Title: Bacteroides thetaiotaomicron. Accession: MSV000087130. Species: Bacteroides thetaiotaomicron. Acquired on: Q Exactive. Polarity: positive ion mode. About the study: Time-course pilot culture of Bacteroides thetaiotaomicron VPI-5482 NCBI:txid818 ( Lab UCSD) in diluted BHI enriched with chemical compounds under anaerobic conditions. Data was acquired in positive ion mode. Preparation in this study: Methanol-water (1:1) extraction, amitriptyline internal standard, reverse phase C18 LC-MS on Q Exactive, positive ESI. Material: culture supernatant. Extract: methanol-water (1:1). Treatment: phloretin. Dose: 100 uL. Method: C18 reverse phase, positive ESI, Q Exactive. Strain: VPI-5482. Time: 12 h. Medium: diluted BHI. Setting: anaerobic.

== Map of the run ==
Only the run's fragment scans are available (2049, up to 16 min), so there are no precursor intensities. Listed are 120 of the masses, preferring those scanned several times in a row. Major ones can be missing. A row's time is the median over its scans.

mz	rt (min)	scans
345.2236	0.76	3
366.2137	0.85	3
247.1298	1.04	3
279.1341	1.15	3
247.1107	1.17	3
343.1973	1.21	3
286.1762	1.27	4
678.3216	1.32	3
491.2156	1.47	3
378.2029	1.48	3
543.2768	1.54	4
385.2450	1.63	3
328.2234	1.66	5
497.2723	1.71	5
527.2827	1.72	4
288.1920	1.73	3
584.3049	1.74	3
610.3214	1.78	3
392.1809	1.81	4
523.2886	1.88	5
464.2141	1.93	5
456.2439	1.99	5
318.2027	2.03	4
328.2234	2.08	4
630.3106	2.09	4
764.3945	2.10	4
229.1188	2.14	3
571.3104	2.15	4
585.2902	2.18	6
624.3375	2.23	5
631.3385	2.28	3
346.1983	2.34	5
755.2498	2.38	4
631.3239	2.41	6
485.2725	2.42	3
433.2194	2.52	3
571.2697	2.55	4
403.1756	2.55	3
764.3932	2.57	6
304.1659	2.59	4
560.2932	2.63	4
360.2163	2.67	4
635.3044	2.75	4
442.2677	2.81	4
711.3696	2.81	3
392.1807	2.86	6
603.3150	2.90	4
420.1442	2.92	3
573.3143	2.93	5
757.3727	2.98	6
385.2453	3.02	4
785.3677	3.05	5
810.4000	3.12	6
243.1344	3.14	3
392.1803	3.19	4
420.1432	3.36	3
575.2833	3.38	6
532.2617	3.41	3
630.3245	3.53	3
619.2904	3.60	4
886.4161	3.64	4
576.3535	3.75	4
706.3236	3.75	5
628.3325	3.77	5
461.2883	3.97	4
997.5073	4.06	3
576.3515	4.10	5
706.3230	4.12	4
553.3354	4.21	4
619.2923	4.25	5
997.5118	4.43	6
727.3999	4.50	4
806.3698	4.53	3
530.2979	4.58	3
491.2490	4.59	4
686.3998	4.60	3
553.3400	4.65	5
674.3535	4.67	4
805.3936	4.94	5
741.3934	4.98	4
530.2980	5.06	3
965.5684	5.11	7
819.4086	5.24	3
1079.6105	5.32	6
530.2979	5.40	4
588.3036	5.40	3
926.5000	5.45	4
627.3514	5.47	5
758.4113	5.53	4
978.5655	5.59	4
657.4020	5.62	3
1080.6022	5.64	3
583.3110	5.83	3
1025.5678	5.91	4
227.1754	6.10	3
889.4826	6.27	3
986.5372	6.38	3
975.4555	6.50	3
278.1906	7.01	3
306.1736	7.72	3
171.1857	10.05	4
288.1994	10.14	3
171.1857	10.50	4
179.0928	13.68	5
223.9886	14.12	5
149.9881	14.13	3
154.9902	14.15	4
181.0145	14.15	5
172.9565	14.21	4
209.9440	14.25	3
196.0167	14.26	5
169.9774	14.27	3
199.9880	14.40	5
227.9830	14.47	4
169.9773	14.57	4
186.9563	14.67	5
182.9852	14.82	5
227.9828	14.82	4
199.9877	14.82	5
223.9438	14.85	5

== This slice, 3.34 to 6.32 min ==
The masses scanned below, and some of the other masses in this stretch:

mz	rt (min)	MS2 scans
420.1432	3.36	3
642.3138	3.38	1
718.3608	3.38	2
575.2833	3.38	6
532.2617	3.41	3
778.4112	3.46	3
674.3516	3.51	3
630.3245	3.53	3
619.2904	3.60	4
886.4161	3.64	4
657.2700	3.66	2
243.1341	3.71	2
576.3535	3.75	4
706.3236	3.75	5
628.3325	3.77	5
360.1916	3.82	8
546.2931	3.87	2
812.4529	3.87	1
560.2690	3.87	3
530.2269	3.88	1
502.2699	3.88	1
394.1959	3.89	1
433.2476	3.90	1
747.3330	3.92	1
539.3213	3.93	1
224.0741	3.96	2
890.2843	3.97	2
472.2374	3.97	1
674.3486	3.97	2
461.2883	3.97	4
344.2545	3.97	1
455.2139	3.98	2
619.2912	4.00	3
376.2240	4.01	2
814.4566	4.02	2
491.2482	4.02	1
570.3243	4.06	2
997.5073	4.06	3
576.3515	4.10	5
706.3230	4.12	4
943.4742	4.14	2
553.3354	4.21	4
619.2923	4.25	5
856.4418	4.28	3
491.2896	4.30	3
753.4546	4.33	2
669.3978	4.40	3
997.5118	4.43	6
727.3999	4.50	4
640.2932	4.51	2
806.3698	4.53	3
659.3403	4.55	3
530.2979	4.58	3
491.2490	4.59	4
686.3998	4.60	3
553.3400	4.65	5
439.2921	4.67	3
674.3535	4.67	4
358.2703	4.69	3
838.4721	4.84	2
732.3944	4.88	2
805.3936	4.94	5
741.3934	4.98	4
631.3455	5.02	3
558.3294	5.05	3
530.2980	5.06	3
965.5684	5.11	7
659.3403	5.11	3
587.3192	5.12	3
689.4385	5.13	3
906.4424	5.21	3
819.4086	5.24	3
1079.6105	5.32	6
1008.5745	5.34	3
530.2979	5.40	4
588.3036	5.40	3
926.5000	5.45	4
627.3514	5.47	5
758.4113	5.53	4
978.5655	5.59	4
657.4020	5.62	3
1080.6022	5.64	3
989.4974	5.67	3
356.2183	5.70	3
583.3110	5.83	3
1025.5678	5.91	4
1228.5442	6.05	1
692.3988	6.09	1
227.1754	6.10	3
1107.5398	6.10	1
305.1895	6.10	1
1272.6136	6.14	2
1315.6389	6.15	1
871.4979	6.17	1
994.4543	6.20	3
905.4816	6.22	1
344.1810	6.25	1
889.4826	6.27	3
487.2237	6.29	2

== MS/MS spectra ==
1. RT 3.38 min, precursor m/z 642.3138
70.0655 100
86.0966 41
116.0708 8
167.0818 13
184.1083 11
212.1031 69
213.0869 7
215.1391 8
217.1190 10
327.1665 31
By mass alone: 167.0818 C8H11N2O2+, 116.0708 C5H10NO2+, 86.0966 C5H12N+, 70.0655 C4H8N+. Tentative formulas, best first: C32H44N5O9+ 0.13. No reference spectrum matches.

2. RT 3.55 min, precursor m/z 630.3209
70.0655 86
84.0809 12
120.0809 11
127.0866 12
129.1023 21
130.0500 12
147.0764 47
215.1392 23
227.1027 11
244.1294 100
By mass alone: 147.0764 C5H11N2O3+, 130.0500 C5H8NO3+, 129.1023 C6H13N2O+, 127.0866 C6H11N2O+, 120.0809 C8H10N+, 84.0809 C5H10N+, 70.0655 C4H8N+. Tentative formulas, best first: C24H48N5O14+ 0.29. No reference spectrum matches.

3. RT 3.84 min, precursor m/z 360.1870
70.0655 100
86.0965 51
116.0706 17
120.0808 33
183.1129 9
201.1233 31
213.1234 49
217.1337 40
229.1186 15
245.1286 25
By mass alone: 120.0808 C8H10N+, 116.0706 C5H10NO2+, 86.0965 C5H12N+, 70.0655 C4H8N+. No formula scored well. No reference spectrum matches.

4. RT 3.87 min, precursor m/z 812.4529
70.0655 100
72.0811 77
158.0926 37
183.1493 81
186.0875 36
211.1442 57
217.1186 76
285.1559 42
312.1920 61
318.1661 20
Tentative composition C36H62N9O12+.
Fragment ions:
  m/z 70.0655 C4H8N+
  m/z 72.0811 C4H10N+
  m/z 158.0926 C6H12N3O2+
  m/z 183.1493 C10H19N2O+
  m/z 186.0875 C7H12N3O3+
  m/z 211.1442 C11H19N2O2+
  m/z 217.1186 C9H17N2O4+
  m/z 285.1559 C12H21N4O4+
  m/z 312.1920 C15H26N3O4+
  m/z 318.1661 C13H24N3O6+

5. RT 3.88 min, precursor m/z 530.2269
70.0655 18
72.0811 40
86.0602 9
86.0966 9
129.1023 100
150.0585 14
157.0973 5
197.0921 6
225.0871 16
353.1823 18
By mass alone: 129.1023 C6H13N2O+, 86.0966 C5H12N+, 86.0602 C4H8NO+, 72.0811 C4H10N+, 70.0655 C4H8N+. No formula scored well. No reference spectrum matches.

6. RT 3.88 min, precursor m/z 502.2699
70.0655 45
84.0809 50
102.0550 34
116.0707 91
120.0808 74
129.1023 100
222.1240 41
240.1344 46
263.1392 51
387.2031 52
Tentative composition C22H40N5O6S+. This ion alone may not settle the call.
Fragment ions:
  m/z 70.0655 C4H8N+
  m/z 84.0809 C5H10N+
  m/z 102.0550 C4H8NO2+
  m/z 116.0707 C5H10NO2+
  m/z 120.0808 C8H10N+
  m/z 129.1023 C6H13N2O+
  m/z 222.1240 C11H16N3O2+
  m/z 240.1344 C11H18N3O3+
  m/z 263.1392 C14H19N2O3+
  m/z 387.2031 C20H27N4O4+

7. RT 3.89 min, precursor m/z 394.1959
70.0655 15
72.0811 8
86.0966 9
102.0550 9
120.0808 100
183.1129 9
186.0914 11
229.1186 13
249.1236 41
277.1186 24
Likely formula C19H27N3O6 ([M+H]+, ion C19H28N3O6+).
Fragment ions:
  m/z 70.0655 C4H8N+
  m/z 72.0811 C4H10N+
  m/z 86.0966 C5H12N+
  m/z 102.0550 C4H8NO2+
  m/z 120.0808 C8H10N+
  m/z 183.1129 C9H15N2O2+
  m/z 186.0914 C12H12NO+
  m/z 229.1186 C10H17N2O4+
  m/z 249.1236 C13H17N2O3+
  m/z 277.1186 C14H17N2O4+
Possible structures for C19H27N3O6 [M+H]+ (probability):
  Phe-Glu-Val, CC(C)C(NC(=O)C(CCC(=O)O)NC(=O)C(N)Cc1ccccc1)C(=O)O, p=24%
  Glu-Phe-Val, CC(C)C(NC(=O)C(Cc1ccccc1)NC(=O)C(N)CCC(=O)O)C(=O)O, p=8%
  not listed, p=68%

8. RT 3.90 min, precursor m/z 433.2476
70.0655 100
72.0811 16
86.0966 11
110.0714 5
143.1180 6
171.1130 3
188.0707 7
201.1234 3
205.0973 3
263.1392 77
By mass alone: 143.1180 C7H15N2O+, 86.0966 C5H12N+, 72.0811 C4H10N+, 70.0655 C4H8N+. No formula scored well. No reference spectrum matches.

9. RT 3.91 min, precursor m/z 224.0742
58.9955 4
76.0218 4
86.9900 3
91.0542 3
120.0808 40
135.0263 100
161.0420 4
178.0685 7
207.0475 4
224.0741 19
Tentatively 2-benzyl-1,3-thiazolidine-4-carboxylic acid, O=C(O)C1CSC(Cc2ccccc2)N1 (C11H13NO2S, [M+H]+). Likely class: Carboxylic acids and derivatives.
Fragment ions:
  m/z 58.9955 C2H3S+
  m/z 76.0218 C2H6NS+
  m/z 120.0808 C8H10N+
  m/z 135.0263 C8H7S+ loss of C3H7NO2
  m/z 178.0685 C10H12NS+ loss of CH2O2
  m/z 207.0475 C11H11O2S+ loss of NH3
  m/z 224.0741 C11H14NO2S+ (precursor)
Possible structures for C11H13NO2S [M+H]+ (probability):
  2-benzyl-1,3-thiazolidine-4-carboxylic acid, O=C(O)C1CSC(Cc2ccccc2)N1, p=68%
  2-(4-methylphenyl)-1,3-thiazolidine-4-carboxylic acid, Cc1ccc(C2NC(C(=O)O)CS2)cc1, p=4%
  not listed, p=28%

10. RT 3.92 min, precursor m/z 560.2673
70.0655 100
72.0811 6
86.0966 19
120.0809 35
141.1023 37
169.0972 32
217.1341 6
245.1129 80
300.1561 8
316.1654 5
By mass alone: 169.0972 C8H13N2O2+, 141.1023 C7H13N2O+, 120.0809 C8H10N+, 86.0966 C5H12N+, 72.0811 C4H10N+, 70.0655 C4H8N+. Tentative formulas, best first: C21H42N3O14+ 0.09. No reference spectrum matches.

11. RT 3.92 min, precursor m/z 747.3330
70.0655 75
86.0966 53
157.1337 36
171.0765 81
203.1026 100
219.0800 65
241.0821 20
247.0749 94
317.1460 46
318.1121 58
By mass alone: 171.0765 C7H11N2O3+, 157.1337 C8H17N2O+, 86.0966 C5H12N+, 70.0655 C4H8N+. No formula scored well. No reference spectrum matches.

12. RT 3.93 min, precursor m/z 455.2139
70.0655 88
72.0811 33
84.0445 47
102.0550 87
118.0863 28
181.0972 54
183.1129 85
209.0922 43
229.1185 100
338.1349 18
Likely formula C20H30N4O8 ([M+H]+, ion C20H31N4O8+). Likely class: Polypeptides.
Fragment ions:
  m/z 70.0655 C4H8N+
  m/z 72.0811 C4H10N+
  m/z 84.0445 C4H6NO+
  m/z 102.0550 C4H8NO2+
  m/z 118.0863 C5H12NO2+
  m/z 181.0972 C9H13N2O2+
  m/z 183.1129 C9H15N2O2+
  m/z 209.0922 C10H13N2O3+
  m/z 229.1185 C10H17N2O4+
  m/z 338.1349 C15H20N3O6+
Possible structures for C20H32N4O9 [M+H-H2O]+ (probability):
  CC(C)C(NC(=O)C(CCC(=O)O)NC(=O)C1CCCN1C(=O)C(N)CCC(=O)O)C(=O)O (in silico), p=10%
  not listed, p=90%

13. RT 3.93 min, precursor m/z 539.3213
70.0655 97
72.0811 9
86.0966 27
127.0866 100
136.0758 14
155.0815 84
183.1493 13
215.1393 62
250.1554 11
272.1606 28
[M+H]+ of C25H42N6O7; a weak lead is CCC(C)C(NC(=O)C1CCCN1C(=O)CN)C(=O)NCC(=O)N1CCCC1C(=O)NC(C(=O)O)C(C)C or something close to it. Likely class: Polypeptides.
Fragment ions:
  m/z 70.0655 C4H8N+
  m/z 72.0811 C4H10N+
  m/z 86.0966 C5H12N+
  m/z 127.0866 C6H11N2O+
  m/z 136.0758 C8H10NO+
  m/z 155.0815 C7H11N2O2+
  m/z 183.1493 C10H19N2O+
  m/z 215.1393 C10H19N2O3+
  m/z 250.1554 C13H20N3O2+
  m/z 272.1606 C12H22N3O4+
Possible structures for C25H42N6O7 [M+H]+ (probability):
  CCC(C)C(NC(=O)C1CCCN1C(=O)CN)C(=O)NCC(=O)N1CCCC1C(=O)NC(C(=O)O)C(C)C, p=33%
  CC(C)CC(NC(=O)C1CCCN1C(=O)CN)C(=O)NCC(=O)N1CCCC1C(=O)NC(C(=O)O)C(C)C (in silico), p=5%
  not listed, p=62%

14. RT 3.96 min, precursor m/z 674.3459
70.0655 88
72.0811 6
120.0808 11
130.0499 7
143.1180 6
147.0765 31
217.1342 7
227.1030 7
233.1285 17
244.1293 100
By mass alone: 147.0765 C5H11N2O3+, 143.1180 C7H15N2O+, 130.0499 C5H8NO3+, 120.0808 C8H10N+, 72.0811 C4H10N+, 70.0655 C4H8N+. No formula scored well. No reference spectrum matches.

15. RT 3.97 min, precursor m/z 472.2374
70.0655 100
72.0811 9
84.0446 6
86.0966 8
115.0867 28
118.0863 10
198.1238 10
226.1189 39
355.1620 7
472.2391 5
By mass alone: 118.0863 C5H12NO2+, 115.0867 C5H11N2O+, 86.0966 C5H12N+, 84.0446 C4H6NO+, 72.0811 C4H10N+, 70.0655 C4H8N+. No formula scored well. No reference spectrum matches.

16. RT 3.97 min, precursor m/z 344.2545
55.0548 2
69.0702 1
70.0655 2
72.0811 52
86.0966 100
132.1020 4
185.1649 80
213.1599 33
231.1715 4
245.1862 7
Likely formula C17H33N3O4 ([M+H]+, ion C17H34N3O4+). Likely class: Polypeptides.
Fragment ions:
  m/z 72.0811 C4H10N+
  m/z 86.0966 C5H12N+
  m/z 132.1020 C6H14NO2+
  m/z 185.1649 C10H21N2O+
  m/z 213.1599 C11H21N2O2+
  m/z 245.1862 C12H25N2O3+ loss of C5H9NO
Possible structures for C17H33N3O4 [M+H]+ (probability):
  Val-Ile-Ile, CCC(C)C(NC(=O)C(NC(=O)C(N)C(C)C)C(C)CC)C(=O)O, p=6%
  Val-Ile-Leu, CCC(C)C(NC(=O)C(N)C(C)C)C(=O)NC(CC(C)C)C(=O)O, p=4%
  Val-Leu-Ile, CCC(C)C(NC(=O)C(CC(C)C)NC(=O)C(N)C(C)C)C(=O)O, p=3%
  not listed, p=87%

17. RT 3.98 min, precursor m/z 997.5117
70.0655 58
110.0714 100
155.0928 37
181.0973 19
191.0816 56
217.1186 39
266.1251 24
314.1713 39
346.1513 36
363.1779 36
Tentative composition C46H69N12O13+.
Fragment ions:
  m/z 70.0655 C4H8N+
  m/z 110.0714 C5H8N3+
  m/z 155.0928 C6H11N4O+
  m/z 181.0973 C9H13N2O2+
  m/z 191.0816 C10H11N2O2+
  m/z 217.1186 C9H17N2O4+
  m/z 266.1251 C11H16N5O3+
  m/z 314.1713 C14H24N3O5+

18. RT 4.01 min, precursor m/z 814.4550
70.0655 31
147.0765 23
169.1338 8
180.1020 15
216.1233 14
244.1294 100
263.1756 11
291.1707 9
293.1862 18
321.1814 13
By mass alone: 169.1338 C9H17N2O+, 147.0765 C5H11N2O3+, 70.0655 C4H8N+. No formula scored well. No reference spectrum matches.

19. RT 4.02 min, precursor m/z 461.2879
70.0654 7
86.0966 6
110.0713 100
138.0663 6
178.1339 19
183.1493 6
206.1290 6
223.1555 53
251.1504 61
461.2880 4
By mass alone: 138.0663 C6H8N3O+, 110.0713 C5H8N3+, 86.0966 C5H12N+, 70.0654 C4H8N+. Tentative formulas, best first: C23H37N6O4+ 0.35. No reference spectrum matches.

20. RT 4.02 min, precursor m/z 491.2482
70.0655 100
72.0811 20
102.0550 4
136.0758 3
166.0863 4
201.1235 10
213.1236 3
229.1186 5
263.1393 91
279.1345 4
Likely formula C24H34N4O7 ([M+H]+, ion C24H35N4O7+). This scan alone may not settle the call.
Fragment ions:
  m/z 70.0655 C4H8N+
  m/z 72.0811 C4H10N+
  m/z 102.0550 C4H8NO2+
  m/z 166.0863 C9H12NO2+
  m/z 201.1235 C9H17N2O3+
  m/z 229.1186 C10H17N2O4+
  m/z 263.1393 C14H19N2O3+
Possible structures for C24H34N4O7 [M+H]+ (probability):
  CC(C)C(NC(=O)C(N)CCC(=O)O)C(=O)N1CCCC1C(=O)NC(Cc1ccccc1)C(=O)O (in silico), p=12%
  CCC(C)C(NC(=O)C(N)CC(=O)O)C(=O)N1CCCC1C(=O)NC(Cc1ccccc1)C(=O)O, p=7%
  not listed, p=81%

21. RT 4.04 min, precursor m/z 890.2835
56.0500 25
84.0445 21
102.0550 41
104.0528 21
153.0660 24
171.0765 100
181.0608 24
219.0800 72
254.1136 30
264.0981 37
By mass alone: 171.0765 C7H11N2O3+, 153.0660 C7H9N2O2+, 102.0550 C4H8NO2+, 84.0445 C4H6NO+, 56.0500 C3H6N+. No formula scored well. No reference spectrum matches.

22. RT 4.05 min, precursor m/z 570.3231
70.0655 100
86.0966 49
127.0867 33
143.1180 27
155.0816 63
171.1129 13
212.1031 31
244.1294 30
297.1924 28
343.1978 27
Tentative composition C25H44N7O8+.
Fragment ions:
  m/z 70.0655 C4H8N+
  m/z 86.0966 C5H12N+
  m/z 127.0867 C6H11N2O+
  m/z 143.1180 C7H15N2O+
  m/z 155.0816 C7H11N2O2+
  m/z 171.1129 C8H15N2O2+
  m/z 212.1031 C9H14N3O3+
  m/z 244.1294 C10H18N3O4+
  m/z 297.1924 C14H25N4O3+
  m/z 343.1978 C15H27N4O5+

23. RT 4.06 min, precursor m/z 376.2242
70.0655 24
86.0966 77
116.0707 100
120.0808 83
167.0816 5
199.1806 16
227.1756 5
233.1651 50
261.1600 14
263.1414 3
[M+H]+ of C20H29N3O4; a weak lead is Leu-Phe-Pro, CC(C)CC(N)C(=O)NC(Cc1ccccc1)C(=O)N1CCCC1C(=O)O or something close to it. Likely class: Carboxylic acids and derivatives.
Fragment ions:
  m/z 70.0655 C4H8N+
  m/z 86.0966 C5H12N+
  m/z 116.0707 C5H10NO2+
  m/z 120.0808 C8H10N+
  m/z 167.0816 C8H11N2O2+
  m/z 199.1806 C11H23N2O+
  m/z 227.1756 C12H23N2O2+
  m/z 233.1651 C14H21N2O+
  m/z 261.1600 C15H21N2O2+
Possible structures for C20H29N3O4 [M+H]+ (probability):
  Leu-Phe-Pro, CC(C)CC(N)C(=O)NC(Cc1ccccc1)C(=O)N1CCCC1C(=O)O, p=25%
  Ile-Phe-Pro, CCC(C)C(N)C(=O)NC(Cc1ccccc1)C(=O)N1CCCC1C(=O)O, p=9%
  Phe-Leu-Pro, CC(C)CC(NC(=O)C(N)Cc1ccccc1)C(=O)N1CCCC1C(=O)O, p=4%
  Phe-Ile-Pro, CCC(C)C(NC(=O)C(N)Cc1ccccc1)C(=O)N1CCCC1C(=O)O, p=4%
  not listed, p=58%

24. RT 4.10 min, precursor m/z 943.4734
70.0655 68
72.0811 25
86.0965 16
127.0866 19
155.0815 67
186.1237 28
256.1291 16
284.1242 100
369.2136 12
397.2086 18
Tentative composition C40H67N10O16+.
Fragment ions:
  m/z 70.0655 C4H8N+
  m/z 72.0811 C4H10N+
  m/z 86.0965 C5H12N+
  m/z 127.0866 C6H11N2O+
  m/z 155.0815 C7H11N2O2+
  m/z 186.1237 C8H16N3O2+
  m/z 256.1291 C11H18N3O4+
  m/z 284.1242 C12H18N3O5+

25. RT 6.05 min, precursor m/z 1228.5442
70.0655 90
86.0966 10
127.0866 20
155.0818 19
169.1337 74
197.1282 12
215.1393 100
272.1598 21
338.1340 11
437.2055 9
By mass alone: 169.1337 C9H17N2O+, 155.0818 C7H11N2O2+, 127.0866 C6H11N2O+, 86.0966 C5H12N+, 70.0655 C4H8N+. No formula scored well. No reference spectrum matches.

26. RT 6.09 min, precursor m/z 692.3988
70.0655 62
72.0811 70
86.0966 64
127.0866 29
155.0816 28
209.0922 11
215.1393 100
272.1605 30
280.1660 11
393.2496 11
Likely formula C33H53N7O9 ([M+H]+, ion C33H54N7O9+). Likely class: Polypeptides.
Fragment ions:
  m/z 70.0655 C4H8N+
  m/z 72.0811 C4H10N+
  m/z 86.0966 C5H12N+
  m/z 127.0866 C6H11N2O+
  m/z 155.0816 C7H11N2O2+
  m/z 209.0922 C10H13N2O3+
  m/z 215.1393 C10H19N2O3+
  m/z 272.1605 C12H22N3O4+
  m/z 280.1660 C14H22N3O3+
Possible structures (probability):
  CC(C)CC(NC(=O)C(NC(=O)C1CCCN1C(=O)C1CCC(=O)N1)C(C)C)C(=O)NCC(=O)N1CCCC1C(=O)NC(C(=O)O)C(C)C as [M+H]+ (in silico), p=11%
  CC(C)CC(NC(=O)C(NC(=O)C1CCCN1C(=O)C(N)CCC(=O)O)C(C)C)C(=O)NCC(=O)N1CCCC1C(=O)NC(C(=O)O)C(C)C as [M+H-H2O]+, p=3%
  CCC(C)C(NC(=O)C(NC(=O)C1CCCN1C(=O)C1CCC(=O)N1)C(C)C)C(=O)NCC(=O)N1CCCC1C(=O)NC(C(=O)O)C(C)C as [M+H]+ (in silico), p=3%
  not listed, p=83%

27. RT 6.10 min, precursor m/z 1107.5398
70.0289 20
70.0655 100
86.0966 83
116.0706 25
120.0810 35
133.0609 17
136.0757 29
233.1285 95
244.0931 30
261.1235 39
By mass alone: 136.0757 C8H10NO+, 120.0810 C8H10N+, 116.0706 C5H10NO2+, 86.0966 C5H12N+, 70.0655 C4H8N+, 70.0289 C3H4NO+. No formula scored well. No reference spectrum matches.

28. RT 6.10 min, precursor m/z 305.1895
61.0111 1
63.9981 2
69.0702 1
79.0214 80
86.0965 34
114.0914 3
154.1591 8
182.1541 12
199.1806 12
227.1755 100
Tentative formulas, best first: C14H29N2O3S+ 0.61. Top candidate: [M+H]+ of C14H28N2O3S. Under C14H29N2O3S+: assigned product ions: 227.1755 C12H23N2O2+, 199.1806 C11H23N2O+, 182.1541 C11H20NO+, 154.1591 C10H20N+, 86.0965 C5H12N+, 79.0214 C2H7OS+. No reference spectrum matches.

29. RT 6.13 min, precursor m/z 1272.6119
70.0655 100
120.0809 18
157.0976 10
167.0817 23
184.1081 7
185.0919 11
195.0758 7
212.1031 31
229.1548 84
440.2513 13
By mass alone: 167.0817 C8H11N2O2+, 157.0976 C7H13N2O2+, 120.0809 C8H10N+, 70.0655 C4H8N+. No formula scored well. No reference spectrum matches.

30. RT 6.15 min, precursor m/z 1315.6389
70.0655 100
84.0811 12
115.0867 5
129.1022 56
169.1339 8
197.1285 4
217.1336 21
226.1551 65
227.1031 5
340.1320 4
By mass alone: 169.1339 C9H17N2O+, 129.1022 C6H13N2O+, 84.0811 C5H10N+, 70.0655 C4H8N+. No formula scored well. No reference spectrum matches.

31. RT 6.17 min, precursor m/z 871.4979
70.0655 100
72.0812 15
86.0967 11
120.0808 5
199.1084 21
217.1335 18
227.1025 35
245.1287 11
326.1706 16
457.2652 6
Likely formula C43H66N8O11 ([M+H]+, ion C43H67N8O11+).
Fragment ions:
  m/z 70.0655 C4H8N+
  m/z 72.0812 C4H10N+
  m/z 86.0967 C5H12N+
  m/z 120.0808 C8H10N+
  m/z 199.1084 C9H15N2O3+
  m/z 217.1335 C13H17N2O+
  m/z 227.1025 C10H15N2O4+
  m/z 245.1287 C14H17N2O2+
  m/z 326.1706 C15H24N3O5+

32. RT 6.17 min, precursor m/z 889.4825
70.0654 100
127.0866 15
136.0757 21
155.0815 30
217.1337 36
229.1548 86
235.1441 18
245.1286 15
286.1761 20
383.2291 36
[M+H]+ of C46H64N8O10; a weak lead is CCC(C)C(NC(=O)C1CCCN1C(=O)CNC(=O)C1CCCN1C(=O)C(Cc1ccccc1)NC(=O)C1CCCN1C(=O)C(Cc1ccc(O)cc1)NC(=O)C(N)C(C)C)C(=O)O or something close to it. Likely class: Carboxylic acids and derivatives.
Fragment ions:
  m/z 70.0654 C4H8N+
  m/z 127.0866 C6H11N2O+
  m/z 136.0757 C8H10NO+
  m/z 155.0815 C7H11N2O2+
  m/z 217.1337 C13H17N2O+
  m/z 229.1548 C11H21N2O3+
  m/z 235.1441 C13H19N2O2+
  m/z 245.1286 C14H17N2O2+
  m/z 286.1761 C13H24N3O4+
Possible structures for C46H64N8O10 [M+H]+ (probability):
  CCC(C)C(NC(=O)C1CCCN1C(=O)CNC(=O)C1CCCN1C(=O)C(Cc1ccccc1)NC(=O)C1CCCN1C(=O)C(Cc1ccc(O)cc1)NC(=O)C(N)C(C)C)C(=O)O, p=23%
  CCC(C)C(NC(=O)C1CCCN1C(=O)CNC(=O)C1CCCN1C(=O)C(Cc1ccccc1)NC(=O)C1CCCN1C(=O)C(NC(=O)C(N)Cc1ccc(O)cc1)C(C)C)C(=O)O (in silico), p=3%
  not listed, p=74%

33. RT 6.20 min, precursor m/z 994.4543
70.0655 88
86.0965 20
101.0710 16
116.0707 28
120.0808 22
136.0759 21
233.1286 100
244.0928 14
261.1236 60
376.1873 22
By mass alone: 136.0759 C8H10NO+, 120.0808 C8H10N+, 116.0707 C5H10NO2+, 101.0710 C4H9N2O+, 86.0965 C5H12N+, 70.0655 C4H8N+. No formula scored well. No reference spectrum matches.

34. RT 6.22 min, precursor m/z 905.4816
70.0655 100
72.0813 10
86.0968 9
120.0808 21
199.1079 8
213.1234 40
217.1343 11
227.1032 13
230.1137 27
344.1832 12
Likely formula C46H64N8O11 ([M+H]+, ion C46H65N8O11+). This scan alone may not settle the call.
Fragment ions:
  m/z 70.0655 C4H8N+
  m/z 72.0813 C4H10N+
  m/z 86.0968 C5H12N+
  m/z 120.0808 C8H10N+
  m/z 199.1079 C9H15N2O3+
  m/z 213.1234 C10H17N2O3+
  m/z 217.1343 C13H17N2O+
  m/z 230.1137 C9H16N3O4+
  m/z 344.1832 C16H22N7O2+
Possible structures for C46H64N8O11 [M+H]+ (probability):
  CC(NC(=O)C(NC(=O)C(N)Cc1ccccc1)C(C)C)C(=O)N1CCCC1C(=O)NC(Cc1ccccc1)C(=O)N1CCCC1C(=O)NC(CCC(=O)O)C(=O)NC(C(=O)O)C(C)C, p=6%
  CC(NC(=O)C(N)C(C)C)C(=O)N1CCCC1C(=O)NC(Cc1ccccc1)C(=O)N1CCCC1C(=O)NC(CCC(=O)O)C(=O)NC(C(=O)NC(Cc1ccccc1)C(=O)O)C(C)C, p=4%
  not listed, p=90%

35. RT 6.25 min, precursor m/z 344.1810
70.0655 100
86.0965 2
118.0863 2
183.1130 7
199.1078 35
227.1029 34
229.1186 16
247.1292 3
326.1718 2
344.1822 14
[M+H]+ of C15H25N3O6; probably Pro-Glu-Val, CC(C)C(NC(=O)C(CCC(=O)O)NC(=O)C1CCCN1)C(=O)O or a near isomer.
Fragment ions:
  m/z 70.0655 C4H8N+
  m/z 183.1130 C9H15N2O2+
  m/z 199.1078 C9H15N2O3+
  m/z 227.1029 C10H15N2O4+
  m/z 229.1186 C10H17N2O4+
  m/z 344.1822 C15H26N3O6+ (precursor)

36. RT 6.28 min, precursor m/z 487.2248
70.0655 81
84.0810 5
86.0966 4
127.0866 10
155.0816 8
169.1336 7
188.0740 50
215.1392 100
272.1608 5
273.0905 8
By mass alone: 169.1336 C9H17N2O+, 155.0816 C7H11N2O2+, 127.0866 C6H11N2O+, 70.0655 C4H8N+. No formula scored well. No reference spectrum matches.

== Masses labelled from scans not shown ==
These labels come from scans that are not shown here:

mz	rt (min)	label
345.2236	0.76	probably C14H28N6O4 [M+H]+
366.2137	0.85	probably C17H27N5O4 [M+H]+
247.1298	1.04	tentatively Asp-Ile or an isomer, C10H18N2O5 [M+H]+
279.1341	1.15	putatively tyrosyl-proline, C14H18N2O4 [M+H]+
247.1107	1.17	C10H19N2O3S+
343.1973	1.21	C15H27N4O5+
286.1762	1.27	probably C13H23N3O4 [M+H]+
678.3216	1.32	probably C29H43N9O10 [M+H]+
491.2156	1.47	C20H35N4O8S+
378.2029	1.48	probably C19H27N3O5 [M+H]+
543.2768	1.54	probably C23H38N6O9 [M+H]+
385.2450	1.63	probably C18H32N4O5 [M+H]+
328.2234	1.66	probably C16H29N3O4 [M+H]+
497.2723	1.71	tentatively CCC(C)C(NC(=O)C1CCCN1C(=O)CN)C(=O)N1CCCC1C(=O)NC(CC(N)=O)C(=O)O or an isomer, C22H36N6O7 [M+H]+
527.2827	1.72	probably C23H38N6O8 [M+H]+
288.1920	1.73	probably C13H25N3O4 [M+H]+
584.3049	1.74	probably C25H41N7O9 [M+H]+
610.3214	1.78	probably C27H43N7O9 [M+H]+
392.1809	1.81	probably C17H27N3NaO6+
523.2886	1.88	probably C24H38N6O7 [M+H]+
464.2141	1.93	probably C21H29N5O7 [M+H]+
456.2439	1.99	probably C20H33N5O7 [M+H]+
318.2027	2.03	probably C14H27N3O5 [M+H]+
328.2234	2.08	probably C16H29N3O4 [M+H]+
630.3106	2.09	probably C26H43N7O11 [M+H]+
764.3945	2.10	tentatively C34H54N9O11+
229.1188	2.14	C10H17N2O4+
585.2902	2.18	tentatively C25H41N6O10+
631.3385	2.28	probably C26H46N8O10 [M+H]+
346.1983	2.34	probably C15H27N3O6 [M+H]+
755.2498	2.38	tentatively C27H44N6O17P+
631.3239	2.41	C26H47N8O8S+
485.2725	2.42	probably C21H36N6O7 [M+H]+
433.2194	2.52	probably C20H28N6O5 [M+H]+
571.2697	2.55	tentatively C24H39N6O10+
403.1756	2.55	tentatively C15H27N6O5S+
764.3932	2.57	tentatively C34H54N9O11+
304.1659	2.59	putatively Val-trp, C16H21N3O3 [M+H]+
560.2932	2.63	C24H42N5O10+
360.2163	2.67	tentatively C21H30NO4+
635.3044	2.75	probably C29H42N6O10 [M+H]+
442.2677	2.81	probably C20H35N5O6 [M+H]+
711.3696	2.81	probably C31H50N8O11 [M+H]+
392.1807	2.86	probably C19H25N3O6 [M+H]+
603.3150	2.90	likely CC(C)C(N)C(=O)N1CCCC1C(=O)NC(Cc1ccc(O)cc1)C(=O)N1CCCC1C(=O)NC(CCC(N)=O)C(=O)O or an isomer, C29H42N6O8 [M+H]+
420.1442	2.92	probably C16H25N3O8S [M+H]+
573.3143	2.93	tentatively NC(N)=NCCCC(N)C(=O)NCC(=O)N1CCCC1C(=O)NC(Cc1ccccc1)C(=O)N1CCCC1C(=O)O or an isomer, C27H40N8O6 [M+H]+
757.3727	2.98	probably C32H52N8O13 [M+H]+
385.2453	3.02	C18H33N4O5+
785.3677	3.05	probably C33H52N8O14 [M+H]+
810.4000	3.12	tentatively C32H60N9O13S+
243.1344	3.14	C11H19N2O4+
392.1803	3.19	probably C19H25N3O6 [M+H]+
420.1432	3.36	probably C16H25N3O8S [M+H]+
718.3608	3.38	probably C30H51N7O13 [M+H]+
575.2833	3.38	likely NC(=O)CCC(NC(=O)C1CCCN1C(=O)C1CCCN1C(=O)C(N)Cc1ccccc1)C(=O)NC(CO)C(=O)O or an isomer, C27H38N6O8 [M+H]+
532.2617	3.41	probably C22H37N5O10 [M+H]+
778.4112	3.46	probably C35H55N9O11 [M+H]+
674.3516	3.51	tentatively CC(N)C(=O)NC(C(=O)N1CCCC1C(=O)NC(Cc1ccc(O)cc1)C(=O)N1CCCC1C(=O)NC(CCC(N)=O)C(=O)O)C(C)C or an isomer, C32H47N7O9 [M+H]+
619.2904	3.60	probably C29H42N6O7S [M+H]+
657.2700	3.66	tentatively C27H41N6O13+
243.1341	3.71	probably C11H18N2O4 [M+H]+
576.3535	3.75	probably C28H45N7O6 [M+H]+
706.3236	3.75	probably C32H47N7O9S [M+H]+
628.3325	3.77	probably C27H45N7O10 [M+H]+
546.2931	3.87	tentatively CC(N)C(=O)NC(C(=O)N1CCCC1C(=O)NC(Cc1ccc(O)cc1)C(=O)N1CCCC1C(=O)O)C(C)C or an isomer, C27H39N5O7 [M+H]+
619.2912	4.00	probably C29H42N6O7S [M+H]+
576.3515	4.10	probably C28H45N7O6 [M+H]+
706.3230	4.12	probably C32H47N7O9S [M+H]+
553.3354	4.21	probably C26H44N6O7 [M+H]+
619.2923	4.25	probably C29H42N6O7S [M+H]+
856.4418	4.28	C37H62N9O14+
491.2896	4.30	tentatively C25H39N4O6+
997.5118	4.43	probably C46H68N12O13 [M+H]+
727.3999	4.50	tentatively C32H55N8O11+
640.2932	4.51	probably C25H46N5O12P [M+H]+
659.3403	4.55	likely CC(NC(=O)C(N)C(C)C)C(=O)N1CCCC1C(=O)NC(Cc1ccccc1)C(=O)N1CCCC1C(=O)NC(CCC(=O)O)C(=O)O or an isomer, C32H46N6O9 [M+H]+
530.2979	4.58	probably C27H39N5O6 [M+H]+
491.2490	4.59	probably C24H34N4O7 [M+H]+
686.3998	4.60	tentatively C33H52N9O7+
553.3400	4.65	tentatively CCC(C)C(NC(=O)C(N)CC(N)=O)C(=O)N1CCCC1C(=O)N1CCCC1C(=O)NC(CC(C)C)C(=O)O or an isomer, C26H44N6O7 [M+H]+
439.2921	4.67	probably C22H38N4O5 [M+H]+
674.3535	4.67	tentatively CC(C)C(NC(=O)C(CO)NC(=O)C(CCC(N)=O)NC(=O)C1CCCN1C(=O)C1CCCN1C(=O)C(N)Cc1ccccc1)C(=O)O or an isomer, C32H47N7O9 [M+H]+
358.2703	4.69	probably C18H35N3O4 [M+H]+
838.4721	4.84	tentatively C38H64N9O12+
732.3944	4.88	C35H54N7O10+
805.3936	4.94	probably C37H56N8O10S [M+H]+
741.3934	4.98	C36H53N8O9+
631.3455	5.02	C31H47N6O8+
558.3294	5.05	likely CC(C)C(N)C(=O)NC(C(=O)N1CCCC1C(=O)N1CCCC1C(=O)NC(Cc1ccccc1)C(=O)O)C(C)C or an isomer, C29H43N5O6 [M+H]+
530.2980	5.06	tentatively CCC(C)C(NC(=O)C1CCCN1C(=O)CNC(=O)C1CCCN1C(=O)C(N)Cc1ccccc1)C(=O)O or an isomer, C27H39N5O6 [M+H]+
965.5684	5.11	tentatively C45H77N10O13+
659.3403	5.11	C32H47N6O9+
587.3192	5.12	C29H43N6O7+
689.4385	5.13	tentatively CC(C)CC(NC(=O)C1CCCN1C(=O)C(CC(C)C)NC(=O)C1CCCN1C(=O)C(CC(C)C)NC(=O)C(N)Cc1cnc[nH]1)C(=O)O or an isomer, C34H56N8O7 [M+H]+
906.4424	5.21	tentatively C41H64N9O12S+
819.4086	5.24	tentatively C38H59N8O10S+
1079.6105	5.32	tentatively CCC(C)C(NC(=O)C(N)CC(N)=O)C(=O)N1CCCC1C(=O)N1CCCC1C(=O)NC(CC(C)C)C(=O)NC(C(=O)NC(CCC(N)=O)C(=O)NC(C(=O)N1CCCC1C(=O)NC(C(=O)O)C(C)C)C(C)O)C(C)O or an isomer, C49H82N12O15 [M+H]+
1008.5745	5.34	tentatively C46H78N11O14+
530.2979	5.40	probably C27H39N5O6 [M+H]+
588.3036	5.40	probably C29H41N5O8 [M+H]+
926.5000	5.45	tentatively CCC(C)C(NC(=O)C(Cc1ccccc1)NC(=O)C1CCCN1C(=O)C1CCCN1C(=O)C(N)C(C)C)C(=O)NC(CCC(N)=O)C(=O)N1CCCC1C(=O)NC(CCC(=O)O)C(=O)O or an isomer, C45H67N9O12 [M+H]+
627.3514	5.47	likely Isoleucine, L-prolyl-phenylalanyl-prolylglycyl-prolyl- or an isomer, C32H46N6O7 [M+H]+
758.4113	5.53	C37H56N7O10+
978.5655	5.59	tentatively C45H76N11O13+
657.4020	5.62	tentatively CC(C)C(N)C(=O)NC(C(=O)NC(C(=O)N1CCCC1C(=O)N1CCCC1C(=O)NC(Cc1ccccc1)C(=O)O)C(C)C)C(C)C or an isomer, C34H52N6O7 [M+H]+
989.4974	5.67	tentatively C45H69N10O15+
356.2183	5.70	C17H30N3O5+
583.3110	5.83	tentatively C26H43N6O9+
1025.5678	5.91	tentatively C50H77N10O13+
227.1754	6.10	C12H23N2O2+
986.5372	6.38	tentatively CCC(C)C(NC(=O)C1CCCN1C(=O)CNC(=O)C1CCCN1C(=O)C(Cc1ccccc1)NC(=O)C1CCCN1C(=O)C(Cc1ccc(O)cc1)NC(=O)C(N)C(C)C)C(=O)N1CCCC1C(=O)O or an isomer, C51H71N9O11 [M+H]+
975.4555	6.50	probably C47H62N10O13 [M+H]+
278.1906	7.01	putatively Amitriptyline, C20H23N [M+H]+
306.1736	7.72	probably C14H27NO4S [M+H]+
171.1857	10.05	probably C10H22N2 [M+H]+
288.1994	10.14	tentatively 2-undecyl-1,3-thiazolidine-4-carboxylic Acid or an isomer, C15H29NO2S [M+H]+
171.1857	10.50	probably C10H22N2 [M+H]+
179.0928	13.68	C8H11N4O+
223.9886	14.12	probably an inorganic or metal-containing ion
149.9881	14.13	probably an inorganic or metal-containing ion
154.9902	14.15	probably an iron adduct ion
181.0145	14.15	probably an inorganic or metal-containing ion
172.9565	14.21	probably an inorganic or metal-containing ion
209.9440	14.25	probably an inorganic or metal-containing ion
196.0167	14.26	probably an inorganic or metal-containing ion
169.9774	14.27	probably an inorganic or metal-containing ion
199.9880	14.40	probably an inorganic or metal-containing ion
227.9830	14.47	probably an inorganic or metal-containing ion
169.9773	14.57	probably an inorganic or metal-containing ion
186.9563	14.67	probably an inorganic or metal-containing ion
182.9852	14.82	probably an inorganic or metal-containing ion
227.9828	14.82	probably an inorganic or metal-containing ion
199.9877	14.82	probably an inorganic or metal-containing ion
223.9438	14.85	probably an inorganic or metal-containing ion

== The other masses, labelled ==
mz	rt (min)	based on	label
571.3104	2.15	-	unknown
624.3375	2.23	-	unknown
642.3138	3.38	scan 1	unknown
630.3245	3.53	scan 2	unknown
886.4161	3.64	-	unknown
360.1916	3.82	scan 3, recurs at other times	unknown (perhaps background, or a peak's tail)
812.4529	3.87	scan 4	tentatively C36H62N9O12+
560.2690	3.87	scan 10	unknown
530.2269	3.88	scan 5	unknown
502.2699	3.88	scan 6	tentatively C22H40N5O6S+
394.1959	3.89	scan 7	probably C19H27N3O6 [M+H]+
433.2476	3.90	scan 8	unknown
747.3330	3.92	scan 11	unknown
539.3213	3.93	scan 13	tentatively CCC(C)C(NC(=O)C1CCCN1C(=O)CN)C(=O)NCC(=O)N1CCCC1C(=O)NC(C(=O)O)C(C)C or an isomer, C25H42N6O7 [M+H]+
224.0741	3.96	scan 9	tentatively 2-benzyl-1,3-thiazolidine-4-carboxylic acid, C11H13NO2S [M+H]+
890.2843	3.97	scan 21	unknown
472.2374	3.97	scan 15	unknown
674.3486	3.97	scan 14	unknown
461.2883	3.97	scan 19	unknown
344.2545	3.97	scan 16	probably C17H33N3O4 [M+H]+
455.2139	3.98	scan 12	probably C20H30N4O8 [M+H]+
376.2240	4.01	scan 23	tentatively Leu-Phe-Pro or an isomer, C20H29N3O4 [M+H]+
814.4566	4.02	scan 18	unknown
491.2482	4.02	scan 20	probably C24H34N4O7 [M+H]+
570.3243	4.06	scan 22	tentatively C25H44N7O8+
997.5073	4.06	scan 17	tentatively C46H69N12O13+
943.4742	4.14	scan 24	tentatively C40H67N10O16+
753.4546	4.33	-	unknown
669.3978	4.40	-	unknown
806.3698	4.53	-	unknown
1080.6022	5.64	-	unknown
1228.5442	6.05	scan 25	unknown
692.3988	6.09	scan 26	probably C33H53N7O9 [M+H]+
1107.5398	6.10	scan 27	unknown
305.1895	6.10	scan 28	unknown
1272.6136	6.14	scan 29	unknown
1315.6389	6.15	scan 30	unknown
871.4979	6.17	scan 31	probably C43H66N8O11 [M+H]+
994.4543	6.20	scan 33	unknown
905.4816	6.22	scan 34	probably C46H64N8O11 [M+H]+
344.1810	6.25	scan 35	likely Pro-Glu-Val or an isomer, C15H25N3O6 [M+H]+
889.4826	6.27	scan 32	tentatively CCC(C)C(NC(=O)C1CCCN1C(=O)CNC(=O)C1CCCN1C(=O)C(Cc1ccccc1)NC(=O)C1CCCN1C(=O)C(Cc1ccc(O)cc1)NC(=O)C(N)C(C)C)C(=O)O or an isomer, C46H64N8O10 [M+H]+
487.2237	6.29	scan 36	unknown